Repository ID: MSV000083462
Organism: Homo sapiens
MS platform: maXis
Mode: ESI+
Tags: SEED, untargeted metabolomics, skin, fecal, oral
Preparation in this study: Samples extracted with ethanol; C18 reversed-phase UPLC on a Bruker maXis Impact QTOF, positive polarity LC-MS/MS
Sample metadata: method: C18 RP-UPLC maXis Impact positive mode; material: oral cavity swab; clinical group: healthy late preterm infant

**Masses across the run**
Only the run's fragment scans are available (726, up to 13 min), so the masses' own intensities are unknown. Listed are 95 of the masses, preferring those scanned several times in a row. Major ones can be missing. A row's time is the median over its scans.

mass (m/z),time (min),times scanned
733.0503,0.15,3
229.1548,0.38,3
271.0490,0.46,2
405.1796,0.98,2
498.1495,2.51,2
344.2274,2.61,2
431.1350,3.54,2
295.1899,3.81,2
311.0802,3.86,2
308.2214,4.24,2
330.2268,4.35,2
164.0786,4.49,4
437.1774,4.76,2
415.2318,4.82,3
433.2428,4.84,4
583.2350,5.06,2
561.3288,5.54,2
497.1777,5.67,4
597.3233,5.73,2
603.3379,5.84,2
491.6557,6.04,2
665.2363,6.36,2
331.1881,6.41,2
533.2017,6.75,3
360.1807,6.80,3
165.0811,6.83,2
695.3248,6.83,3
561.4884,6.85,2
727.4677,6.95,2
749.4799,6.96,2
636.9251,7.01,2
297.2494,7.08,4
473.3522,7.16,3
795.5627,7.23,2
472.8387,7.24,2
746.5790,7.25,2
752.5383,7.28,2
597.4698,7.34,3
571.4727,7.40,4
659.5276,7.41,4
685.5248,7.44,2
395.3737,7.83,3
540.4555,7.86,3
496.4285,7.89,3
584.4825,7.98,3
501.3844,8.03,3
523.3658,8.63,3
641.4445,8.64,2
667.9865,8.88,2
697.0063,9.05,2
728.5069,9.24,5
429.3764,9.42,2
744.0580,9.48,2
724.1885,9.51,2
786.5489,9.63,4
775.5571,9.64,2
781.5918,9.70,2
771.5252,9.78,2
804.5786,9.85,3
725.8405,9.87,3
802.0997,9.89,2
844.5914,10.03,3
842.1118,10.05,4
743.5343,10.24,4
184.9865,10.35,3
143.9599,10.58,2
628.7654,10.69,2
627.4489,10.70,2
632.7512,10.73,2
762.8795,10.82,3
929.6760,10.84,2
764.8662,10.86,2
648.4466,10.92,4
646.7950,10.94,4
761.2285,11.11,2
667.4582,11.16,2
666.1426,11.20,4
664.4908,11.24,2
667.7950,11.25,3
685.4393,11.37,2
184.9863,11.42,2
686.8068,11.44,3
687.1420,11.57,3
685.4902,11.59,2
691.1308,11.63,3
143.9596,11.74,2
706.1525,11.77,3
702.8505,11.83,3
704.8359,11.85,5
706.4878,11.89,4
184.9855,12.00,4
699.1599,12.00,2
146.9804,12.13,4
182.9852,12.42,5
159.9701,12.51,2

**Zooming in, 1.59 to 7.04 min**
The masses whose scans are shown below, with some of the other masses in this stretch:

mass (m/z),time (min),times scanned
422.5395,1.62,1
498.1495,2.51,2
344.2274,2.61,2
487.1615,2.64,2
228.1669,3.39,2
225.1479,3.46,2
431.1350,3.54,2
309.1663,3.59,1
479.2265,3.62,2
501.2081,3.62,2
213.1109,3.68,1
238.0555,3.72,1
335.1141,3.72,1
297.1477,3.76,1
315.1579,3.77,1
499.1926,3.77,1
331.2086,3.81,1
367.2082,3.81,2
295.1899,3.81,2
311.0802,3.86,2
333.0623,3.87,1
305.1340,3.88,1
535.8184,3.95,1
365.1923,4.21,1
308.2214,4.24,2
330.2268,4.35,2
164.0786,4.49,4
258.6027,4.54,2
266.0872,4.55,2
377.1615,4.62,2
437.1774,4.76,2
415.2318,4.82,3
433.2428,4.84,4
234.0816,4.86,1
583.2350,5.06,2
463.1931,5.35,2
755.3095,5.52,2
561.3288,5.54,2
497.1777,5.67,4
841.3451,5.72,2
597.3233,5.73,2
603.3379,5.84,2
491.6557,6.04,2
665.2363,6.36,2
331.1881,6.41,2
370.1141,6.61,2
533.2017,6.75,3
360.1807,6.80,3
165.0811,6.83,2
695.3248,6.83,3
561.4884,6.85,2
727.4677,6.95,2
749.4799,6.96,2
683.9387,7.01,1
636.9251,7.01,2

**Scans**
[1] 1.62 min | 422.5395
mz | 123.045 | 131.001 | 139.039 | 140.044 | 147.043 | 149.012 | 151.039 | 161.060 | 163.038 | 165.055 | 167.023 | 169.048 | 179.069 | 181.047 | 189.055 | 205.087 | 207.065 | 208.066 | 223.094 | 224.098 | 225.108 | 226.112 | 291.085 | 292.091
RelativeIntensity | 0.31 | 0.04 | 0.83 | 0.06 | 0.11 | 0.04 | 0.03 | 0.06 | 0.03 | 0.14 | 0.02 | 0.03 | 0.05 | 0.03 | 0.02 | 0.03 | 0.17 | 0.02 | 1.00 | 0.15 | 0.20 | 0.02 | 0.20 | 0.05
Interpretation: Fragments with one fitting formula: 139.039 C7H7O3+, 123.045 C7H7O2+.

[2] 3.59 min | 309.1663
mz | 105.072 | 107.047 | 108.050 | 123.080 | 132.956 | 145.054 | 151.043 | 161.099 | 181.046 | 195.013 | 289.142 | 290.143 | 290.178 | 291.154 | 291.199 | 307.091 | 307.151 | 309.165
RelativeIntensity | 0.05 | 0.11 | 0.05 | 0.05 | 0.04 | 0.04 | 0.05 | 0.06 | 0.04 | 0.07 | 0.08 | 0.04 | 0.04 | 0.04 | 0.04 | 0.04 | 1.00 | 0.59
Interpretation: Candidate ion formulas, none certain: C12H25N2O7+, score 0.23; C13H29N2O2S2+, score 0.09.

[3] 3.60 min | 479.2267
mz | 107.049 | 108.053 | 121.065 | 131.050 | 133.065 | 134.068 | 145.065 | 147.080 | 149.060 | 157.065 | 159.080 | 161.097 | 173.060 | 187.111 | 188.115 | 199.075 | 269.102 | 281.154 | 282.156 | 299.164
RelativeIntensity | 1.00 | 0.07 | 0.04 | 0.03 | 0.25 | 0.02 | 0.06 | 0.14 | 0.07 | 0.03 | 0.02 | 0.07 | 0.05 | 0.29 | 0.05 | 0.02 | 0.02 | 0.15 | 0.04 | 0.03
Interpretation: Tentatively OCC1OC(OC(CCc2ccc(O)cc2)CC(O)CCc2ccc(O)cc2)C(O)C(O)C1O or a related isomer (C25H34O9, [M+H]+). Confidence 0.60.
Peak assignments:
107.049 C7H7O+
133.065 C9H9O+
145.065 C10H9O+
147.080 C10H11O+
149.060 C9H9O2+
161.097 C11H13O+
173.060 C11H9O2+
187.111 C13H15O+
281.154 C19H21O2+ (C6H14O7 lost)

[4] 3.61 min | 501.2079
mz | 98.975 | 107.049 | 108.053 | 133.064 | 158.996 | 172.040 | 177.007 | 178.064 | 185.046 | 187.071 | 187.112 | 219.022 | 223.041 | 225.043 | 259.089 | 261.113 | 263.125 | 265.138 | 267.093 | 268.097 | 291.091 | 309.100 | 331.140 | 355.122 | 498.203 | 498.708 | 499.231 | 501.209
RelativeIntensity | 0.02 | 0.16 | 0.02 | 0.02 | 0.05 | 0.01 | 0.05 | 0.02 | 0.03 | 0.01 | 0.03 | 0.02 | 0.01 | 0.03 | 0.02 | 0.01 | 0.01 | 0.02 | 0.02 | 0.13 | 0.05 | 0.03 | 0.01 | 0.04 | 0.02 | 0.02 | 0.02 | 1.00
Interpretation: Comes out with scan 3, and together they fit one molecule, C25H34O9, as [M+H]+ there and [M+Na]+ here. The ion is then C25H34NaO9+.

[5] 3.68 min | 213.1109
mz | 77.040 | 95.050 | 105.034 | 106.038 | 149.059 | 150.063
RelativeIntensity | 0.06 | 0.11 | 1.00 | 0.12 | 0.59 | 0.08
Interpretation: Ion C11H17O4+, likely [M+H]+ of C11H16O4; structure open. Confidence 0.73.
Peak assignments:
95.050 C6H7O+ (C5H10O3 lost)
105.034 C7H5O+
149.059 C9H9O2+

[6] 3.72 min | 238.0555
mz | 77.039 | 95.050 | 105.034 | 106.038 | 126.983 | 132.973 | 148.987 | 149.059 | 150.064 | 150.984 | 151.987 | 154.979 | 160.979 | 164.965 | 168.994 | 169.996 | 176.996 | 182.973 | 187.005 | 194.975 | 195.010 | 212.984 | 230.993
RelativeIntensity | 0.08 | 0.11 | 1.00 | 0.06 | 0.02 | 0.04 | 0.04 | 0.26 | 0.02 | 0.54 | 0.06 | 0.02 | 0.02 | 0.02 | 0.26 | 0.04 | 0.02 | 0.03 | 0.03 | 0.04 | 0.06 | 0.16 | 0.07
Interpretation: Reads as iron adduct ion (FeC7H20NO2S+). This scan alone may not settle the call. Confidence 0.78.

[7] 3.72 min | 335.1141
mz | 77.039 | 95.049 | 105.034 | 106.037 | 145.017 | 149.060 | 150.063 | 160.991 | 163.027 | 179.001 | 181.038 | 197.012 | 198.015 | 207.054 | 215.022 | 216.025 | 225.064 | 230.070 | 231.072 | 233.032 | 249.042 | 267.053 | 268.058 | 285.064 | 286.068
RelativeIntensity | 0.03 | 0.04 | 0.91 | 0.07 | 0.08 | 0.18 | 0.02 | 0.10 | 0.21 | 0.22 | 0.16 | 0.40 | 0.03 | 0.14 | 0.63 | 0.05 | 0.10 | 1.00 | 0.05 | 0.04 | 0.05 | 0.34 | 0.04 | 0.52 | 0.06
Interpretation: Likely metal adduct ion. Confidence 0.66.

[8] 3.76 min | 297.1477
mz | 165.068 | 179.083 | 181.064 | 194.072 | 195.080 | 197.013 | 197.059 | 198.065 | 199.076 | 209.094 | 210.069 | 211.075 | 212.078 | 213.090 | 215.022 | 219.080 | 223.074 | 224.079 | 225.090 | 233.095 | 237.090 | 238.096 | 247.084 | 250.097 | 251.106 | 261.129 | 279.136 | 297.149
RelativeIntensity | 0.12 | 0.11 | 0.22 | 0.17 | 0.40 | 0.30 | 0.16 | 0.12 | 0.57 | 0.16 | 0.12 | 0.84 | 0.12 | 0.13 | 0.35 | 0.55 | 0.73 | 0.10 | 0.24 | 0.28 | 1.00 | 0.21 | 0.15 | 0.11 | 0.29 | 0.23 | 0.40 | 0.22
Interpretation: Ion C19H21O3+, likely [M+H]+ of C19H20O3; structure open. Confidence 0.87.
Peak assignments:
181.064 C13H9O+ (C6H12O2 lost)
194.072 C14H10O+•
195.080 C14H11O+ (C5H10O2 lost)
197.059 C13H9O2+ (C6H12O lost)
199.076 C13H11O2+ (C6H10O lost)
210.069 C14H10O2+•
211.075 C14H11O2+ (C5H10O lost)
219.080 C16H11O+
223.074 C15H11O2+ (C4H10O lost)
225.090 C15H13O2+ (C4H8O lost)
237.090 C16H13O2+ (C3H8O lost)
251.106 C17H15O2+ (C2H6O lost)
261.129 C19H17O+ (2 H2O lost)
297.149 precursor

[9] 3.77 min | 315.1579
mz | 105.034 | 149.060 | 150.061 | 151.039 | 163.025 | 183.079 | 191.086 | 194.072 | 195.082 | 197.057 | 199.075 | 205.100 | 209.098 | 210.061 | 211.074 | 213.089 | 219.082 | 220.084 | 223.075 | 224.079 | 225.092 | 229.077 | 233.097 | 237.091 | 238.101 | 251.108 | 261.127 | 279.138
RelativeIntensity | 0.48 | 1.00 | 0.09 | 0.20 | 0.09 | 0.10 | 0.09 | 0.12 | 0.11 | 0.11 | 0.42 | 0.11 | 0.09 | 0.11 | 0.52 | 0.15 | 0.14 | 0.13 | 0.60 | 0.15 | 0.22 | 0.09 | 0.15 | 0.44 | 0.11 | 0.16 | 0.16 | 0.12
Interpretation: Ion C19H23O4+, likely [M+H]+ of C19H22O4; structure open. Confidence 0.89.
Peak assignments:
105.034 C7H5O+
149.060 C9H9O2+ (C10H14O2 lost)
151.039 C8H7O3+ (C11H16O lost)
199.075 C13H11O2+ (C6H12O2 lost)
205.100 C16H13+
225.092 C15H13O2+ (C4H10O2 lost)
233.097 C17H13O+
237.091 C16H13O2+
251.108 C17H15O2+
261.127 C19H17O+ (3 H2O lost)
279.138 C19H19O2+ (2 H2O lost)

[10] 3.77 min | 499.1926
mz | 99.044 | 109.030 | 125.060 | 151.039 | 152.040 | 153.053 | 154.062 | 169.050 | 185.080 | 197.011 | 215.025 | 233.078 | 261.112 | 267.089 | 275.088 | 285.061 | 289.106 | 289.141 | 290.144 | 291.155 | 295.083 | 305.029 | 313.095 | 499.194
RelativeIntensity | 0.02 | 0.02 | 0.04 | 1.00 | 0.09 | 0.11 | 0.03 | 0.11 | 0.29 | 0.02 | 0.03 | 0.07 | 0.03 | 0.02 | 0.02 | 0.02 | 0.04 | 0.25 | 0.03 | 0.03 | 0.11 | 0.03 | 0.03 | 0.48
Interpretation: Ion C25H32NaO9+, likely [M+Na]+ of C25H32O9; structure open. Another ion of the same compound would help confirm this. Confidence 0.88.
Peak assignments:
151.039 C8H7O3+
153.053 C6H10NaO3+
169.050 C8H9O4+
185.080 C7H14NaO4+
233.078 C11H14NaO4+
289.141 C15H22NaO4+
295.083 C14H15O7+
499.194 precursor

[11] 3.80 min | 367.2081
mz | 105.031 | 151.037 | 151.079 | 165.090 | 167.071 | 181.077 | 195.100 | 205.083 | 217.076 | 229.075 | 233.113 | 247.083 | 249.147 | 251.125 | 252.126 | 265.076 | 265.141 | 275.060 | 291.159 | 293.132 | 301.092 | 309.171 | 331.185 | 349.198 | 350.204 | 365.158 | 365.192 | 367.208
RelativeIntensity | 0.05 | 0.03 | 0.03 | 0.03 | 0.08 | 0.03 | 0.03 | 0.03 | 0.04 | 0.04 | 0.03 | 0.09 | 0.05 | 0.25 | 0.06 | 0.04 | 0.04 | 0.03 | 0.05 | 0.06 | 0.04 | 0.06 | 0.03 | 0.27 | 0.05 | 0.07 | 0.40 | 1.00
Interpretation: Tentative composition C18H32NaO6+.

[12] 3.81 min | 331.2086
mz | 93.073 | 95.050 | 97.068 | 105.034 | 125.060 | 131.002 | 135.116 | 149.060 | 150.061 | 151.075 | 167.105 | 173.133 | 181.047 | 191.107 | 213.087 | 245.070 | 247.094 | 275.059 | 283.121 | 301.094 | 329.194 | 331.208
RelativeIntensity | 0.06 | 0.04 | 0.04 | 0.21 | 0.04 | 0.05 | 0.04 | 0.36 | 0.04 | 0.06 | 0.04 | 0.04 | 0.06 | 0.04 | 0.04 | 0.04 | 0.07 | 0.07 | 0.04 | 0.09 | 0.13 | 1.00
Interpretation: Fragments with one fitting formula: 173.133 C13H17+, 125.060 C7H9O2+, 95.050 C6H7O+.

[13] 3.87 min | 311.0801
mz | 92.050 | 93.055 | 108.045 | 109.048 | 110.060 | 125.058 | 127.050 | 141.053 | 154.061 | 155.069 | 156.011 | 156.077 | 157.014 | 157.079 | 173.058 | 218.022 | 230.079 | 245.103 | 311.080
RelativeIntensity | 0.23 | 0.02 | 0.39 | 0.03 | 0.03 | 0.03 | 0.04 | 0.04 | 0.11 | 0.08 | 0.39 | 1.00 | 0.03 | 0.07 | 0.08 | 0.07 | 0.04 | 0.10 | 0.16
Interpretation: [M+H]+ of C12H14N4O4S, probably Sulfadimethoxine, COc1cc(NS(=O)(=O)c2ccc(N)cc2)nc(OC)n1. Confidence 0.79.
Candidates for C12H14N4O4S [M+H]+, with the chance of each:
Sulfadimethoxine, COc1cc(NS(=O)(=O)c2ccc(N)cc2)nc(OC)n1 (0.79)
sulphamoprine, COc1cc(OC)nc(NS(=O)(=O)c2ccc(N)cc2)n1 (0.09)
Sulfadoxine, COc1ncnc(NS(=O)(=O)c2ccc(N)cc2)c1OC (0.05)
none of these (0.07)
Peak assignments:
92.050 C6H6N+ (piece *c1ccc(N)cc1)
108.045 C6H6NO+
154.061 C6H8N3O2+ (piece *Nc1cc(OC)nc(OC)n1)
156.011 C6H6NO2S+ (piece *S(=O)(=O)c1ccc(N)cc1)
156.077 C6H10N3O2+ (piece *Nc1cc(OC)nc(OC)n1)
218.022 C6H8N3O4S+ (piece *S(=O)(=O)Nc1cc(OC)nc(OC)n1)
245.103 C12H13N4O2+ (H2O2S lost)
311.080 precursor

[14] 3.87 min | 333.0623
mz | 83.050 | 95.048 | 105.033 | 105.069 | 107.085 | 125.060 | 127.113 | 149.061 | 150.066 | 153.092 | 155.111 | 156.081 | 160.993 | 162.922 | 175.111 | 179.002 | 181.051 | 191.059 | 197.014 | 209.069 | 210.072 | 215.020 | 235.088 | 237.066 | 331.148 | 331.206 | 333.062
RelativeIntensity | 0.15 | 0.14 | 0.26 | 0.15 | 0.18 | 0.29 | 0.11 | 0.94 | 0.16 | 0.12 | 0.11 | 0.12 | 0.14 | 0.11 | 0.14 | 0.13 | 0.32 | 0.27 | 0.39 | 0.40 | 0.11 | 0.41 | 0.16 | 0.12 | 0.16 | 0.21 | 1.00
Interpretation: Elutes with scan 13, and together they fit one molecule, C12H14N4O4S, as [M+H]+ there and [M+Na]+ here. [M+Na]+ of C12H14N4O4S, probably Sulfadimethoxine, COc1cc(NS(=O)(=O)c2ccc(N)cc2)nc(OC)n1. Another ion of the same compound would help confirm this. Confidence 0.74.
Peak assignments:
83.050 C5H7O+
95.048 C4H5N3+•
105.033 C7H5O+
105.069 C8H9+
107.085 C8H11+
125.060 C7H9O2+
149.061 C9H9O2+ (C3H5N4NaO2S lost)
153.092 C9H13O2+ (C3HN4NaO2S lost)
156.081 C11H10N+ (CH4N3NaO4S lost)
175.111 C10H13N3+•
191.059 C5H11N4O2S+ (C7H3NaO2 lost)
197.014 C9H6N2NaS+ (C3H8N2O4 lost)
209.069 C11H10N2NaO+ (CH4N2O3S lost)
333.062 precursor

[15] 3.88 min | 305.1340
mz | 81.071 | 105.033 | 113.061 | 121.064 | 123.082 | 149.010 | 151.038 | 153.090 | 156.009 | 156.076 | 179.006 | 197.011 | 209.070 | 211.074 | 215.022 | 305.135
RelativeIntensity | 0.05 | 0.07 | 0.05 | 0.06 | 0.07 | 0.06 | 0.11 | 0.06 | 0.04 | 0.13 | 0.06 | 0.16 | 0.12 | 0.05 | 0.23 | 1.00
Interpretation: Tentative composition C15H22NaO5+. This scan alone may not settle the call.

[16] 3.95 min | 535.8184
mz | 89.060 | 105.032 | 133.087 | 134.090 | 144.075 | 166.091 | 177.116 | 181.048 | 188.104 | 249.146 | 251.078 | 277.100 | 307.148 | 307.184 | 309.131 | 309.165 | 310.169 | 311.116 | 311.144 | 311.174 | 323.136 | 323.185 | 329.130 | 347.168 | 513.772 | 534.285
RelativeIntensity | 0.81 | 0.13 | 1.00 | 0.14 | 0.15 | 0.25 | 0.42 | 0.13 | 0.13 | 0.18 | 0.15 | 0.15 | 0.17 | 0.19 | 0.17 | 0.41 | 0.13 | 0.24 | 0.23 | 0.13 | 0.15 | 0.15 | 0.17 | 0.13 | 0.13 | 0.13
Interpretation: Fragments with one fitting formula: 133.087 C6H13O3+, 89.060 C4H9O2+. Often a marker: 133.087 (polyethylene glycol unit), 89.060 (polyethylene glycol unit); isomers are possible.

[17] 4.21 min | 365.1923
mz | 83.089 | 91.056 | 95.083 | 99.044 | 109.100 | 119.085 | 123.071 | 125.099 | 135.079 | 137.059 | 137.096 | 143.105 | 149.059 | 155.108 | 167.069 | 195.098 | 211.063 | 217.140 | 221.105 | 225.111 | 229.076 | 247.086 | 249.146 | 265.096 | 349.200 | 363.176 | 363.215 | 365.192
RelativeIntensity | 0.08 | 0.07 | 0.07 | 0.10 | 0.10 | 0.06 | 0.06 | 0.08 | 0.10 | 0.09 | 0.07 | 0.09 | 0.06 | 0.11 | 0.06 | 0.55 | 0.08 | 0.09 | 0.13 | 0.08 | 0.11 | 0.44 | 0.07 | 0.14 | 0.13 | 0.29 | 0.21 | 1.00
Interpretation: Fragments with one fitting formula: 137.096 C9H13O+, 119.085 C9H11+, 109.100 C8H13+, 99.044 C5H7O2+.

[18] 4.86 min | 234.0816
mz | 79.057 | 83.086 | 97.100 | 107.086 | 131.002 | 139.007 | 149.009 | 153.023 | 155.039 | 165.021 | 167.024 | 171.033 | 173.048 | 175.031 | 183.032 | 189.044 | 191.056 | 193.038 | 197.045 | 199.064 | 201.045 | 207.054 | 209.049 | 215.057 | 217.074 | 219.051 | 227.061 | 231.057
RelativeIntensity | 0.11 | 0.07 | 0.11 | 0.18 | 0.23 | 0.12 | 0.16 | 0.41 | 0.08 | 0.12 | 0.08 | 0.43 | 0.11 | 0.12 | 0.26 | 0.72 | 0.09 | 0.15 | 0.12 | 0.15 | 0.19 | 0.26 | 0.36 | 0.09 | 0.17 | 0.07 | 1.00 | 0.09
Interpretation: Likely metal adduct ion. Confidence 0.67.

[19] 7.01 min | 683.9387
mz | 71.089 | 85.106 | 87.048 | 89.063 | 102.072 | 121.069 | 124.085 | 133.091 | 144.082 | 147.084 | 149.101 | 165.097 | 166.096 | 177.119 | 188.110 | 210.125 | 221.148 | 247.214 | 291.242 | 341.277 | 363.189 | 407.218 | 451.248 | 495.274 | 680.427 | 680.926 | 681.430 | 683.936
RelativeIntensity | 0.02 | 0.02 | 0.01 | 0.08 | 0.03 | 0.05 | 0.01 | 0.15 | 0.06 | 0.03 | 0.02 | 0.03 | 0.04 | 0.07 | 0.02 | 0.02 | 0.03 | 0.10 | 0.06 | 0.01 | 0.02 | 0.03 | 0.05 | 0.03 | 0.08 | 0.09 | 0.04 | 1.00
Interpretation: Fragments with one fitting formula: 144.082 C10H10N+.

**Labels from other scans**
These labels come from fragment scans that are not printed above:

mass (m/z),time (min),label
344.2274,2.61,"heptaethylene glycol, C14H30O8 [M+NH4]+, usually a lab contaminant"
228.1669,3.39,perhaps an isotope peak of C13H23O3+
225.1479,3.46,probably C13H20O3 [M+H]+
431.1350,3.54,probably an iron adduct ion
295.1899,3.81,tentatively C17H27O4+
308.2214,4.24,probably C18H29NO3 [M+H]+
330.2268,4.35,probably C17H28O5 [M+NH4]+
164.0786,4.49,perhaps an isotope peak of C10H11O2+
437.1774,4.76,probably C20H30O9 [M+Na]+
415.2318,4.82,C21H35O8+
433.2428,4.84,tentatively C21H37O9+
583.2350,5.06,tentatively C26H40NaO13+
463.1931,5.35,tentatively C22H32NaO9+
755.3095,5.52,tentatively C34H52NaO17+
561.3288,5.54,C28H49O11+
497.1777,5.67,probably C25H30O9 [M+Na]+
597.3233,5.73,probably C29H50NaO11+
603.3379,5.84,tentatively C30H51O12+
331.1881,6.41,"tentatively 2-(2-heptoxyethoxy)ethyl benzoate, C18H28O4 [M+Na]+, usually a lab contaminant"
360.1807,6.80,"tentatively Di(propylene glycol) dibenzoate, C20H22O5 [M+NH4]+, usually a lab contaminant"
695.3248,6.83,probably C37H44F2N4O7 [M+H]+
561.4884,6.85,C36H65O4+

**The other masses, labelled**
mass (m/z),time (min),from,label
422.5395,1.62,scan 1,unknown
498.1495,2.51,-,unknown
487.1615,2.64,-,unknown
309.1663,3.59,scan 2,unknown
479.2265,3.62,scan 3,"tentatively OCC1OC(OC(CCc2ccc(O)cc2)CC(O)CCc2ccc(O)cc2)C(O)C(O)C1O or an isomer, C25H34O9 [M+H]+"
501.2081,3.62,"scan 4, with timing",probably [M+Na]+ of the molecule that gives 479.2265 (C25H34O9)
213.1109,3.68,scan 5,probably C11H16O4 [M+H]+
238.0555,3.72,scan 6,probably an iron adduct ion
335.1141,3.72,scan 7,probably a metal adduct ion
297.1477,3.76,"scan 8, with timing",probably [M+H-H2O]+ of the molecule that gives 315.1579 (C19H22O4)
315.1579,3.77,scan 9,probably C19H22O4 [M+H]+
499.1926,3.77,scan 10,probably C25H32O9 [M+Na]+
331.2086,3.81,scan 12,unknown
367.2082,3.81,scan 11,tentatively C18H32NaO6+
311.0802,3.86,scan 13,"likely Sulfadimethoxine, C12H14N4O4S [M+H]+, often an added standard"
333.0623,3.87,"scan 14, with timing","probably [M+Na]+ of the molecule that gives 311.0802 (likely Sulfadimethoxine), often an added standard"
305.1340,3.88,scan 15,tentatively C15H22NaO5+
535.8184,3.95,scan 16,unknown
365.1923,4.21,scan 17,unknown
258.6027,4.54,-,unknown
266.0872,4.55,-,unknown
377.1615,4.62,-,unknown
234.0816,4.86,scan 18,probably a metal adduct ion
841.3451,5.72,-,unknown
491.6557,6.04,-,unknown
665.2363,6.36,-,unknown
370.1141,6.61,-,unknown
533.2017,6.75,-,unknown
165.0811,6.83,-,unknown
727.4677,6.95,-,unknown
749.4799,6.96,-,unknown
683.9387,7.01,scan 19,unknown
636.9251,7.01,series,"likely a PEG-type polymer or detergent, in a series with steps of C2H4O"

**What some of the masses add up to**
- At 3.62 min, 2 masses probably come from one molecule, tentatively OCC1OC(OC(CCc2ccc(O)cc2)CC(O)CCc2ccc(O)cc2)C(O)C(O)C1O or an isomer (C25H34O9): 479.2265 [M+H]+ and 501.2081 [M+Na]+.
- At 3.77 min, 2 masses probably come from one molecule, C19H22O4: 315.1579 [M+H]+ and 297.1477 [M+H-H2O]+.
- At 3.86 min, 2 masses probably come from one molecule, likely Sulfadimethoxine (C12H14N4O4S), often an added standard: 311.0802 [M+H]+ and 333.0623 [M+Na]+.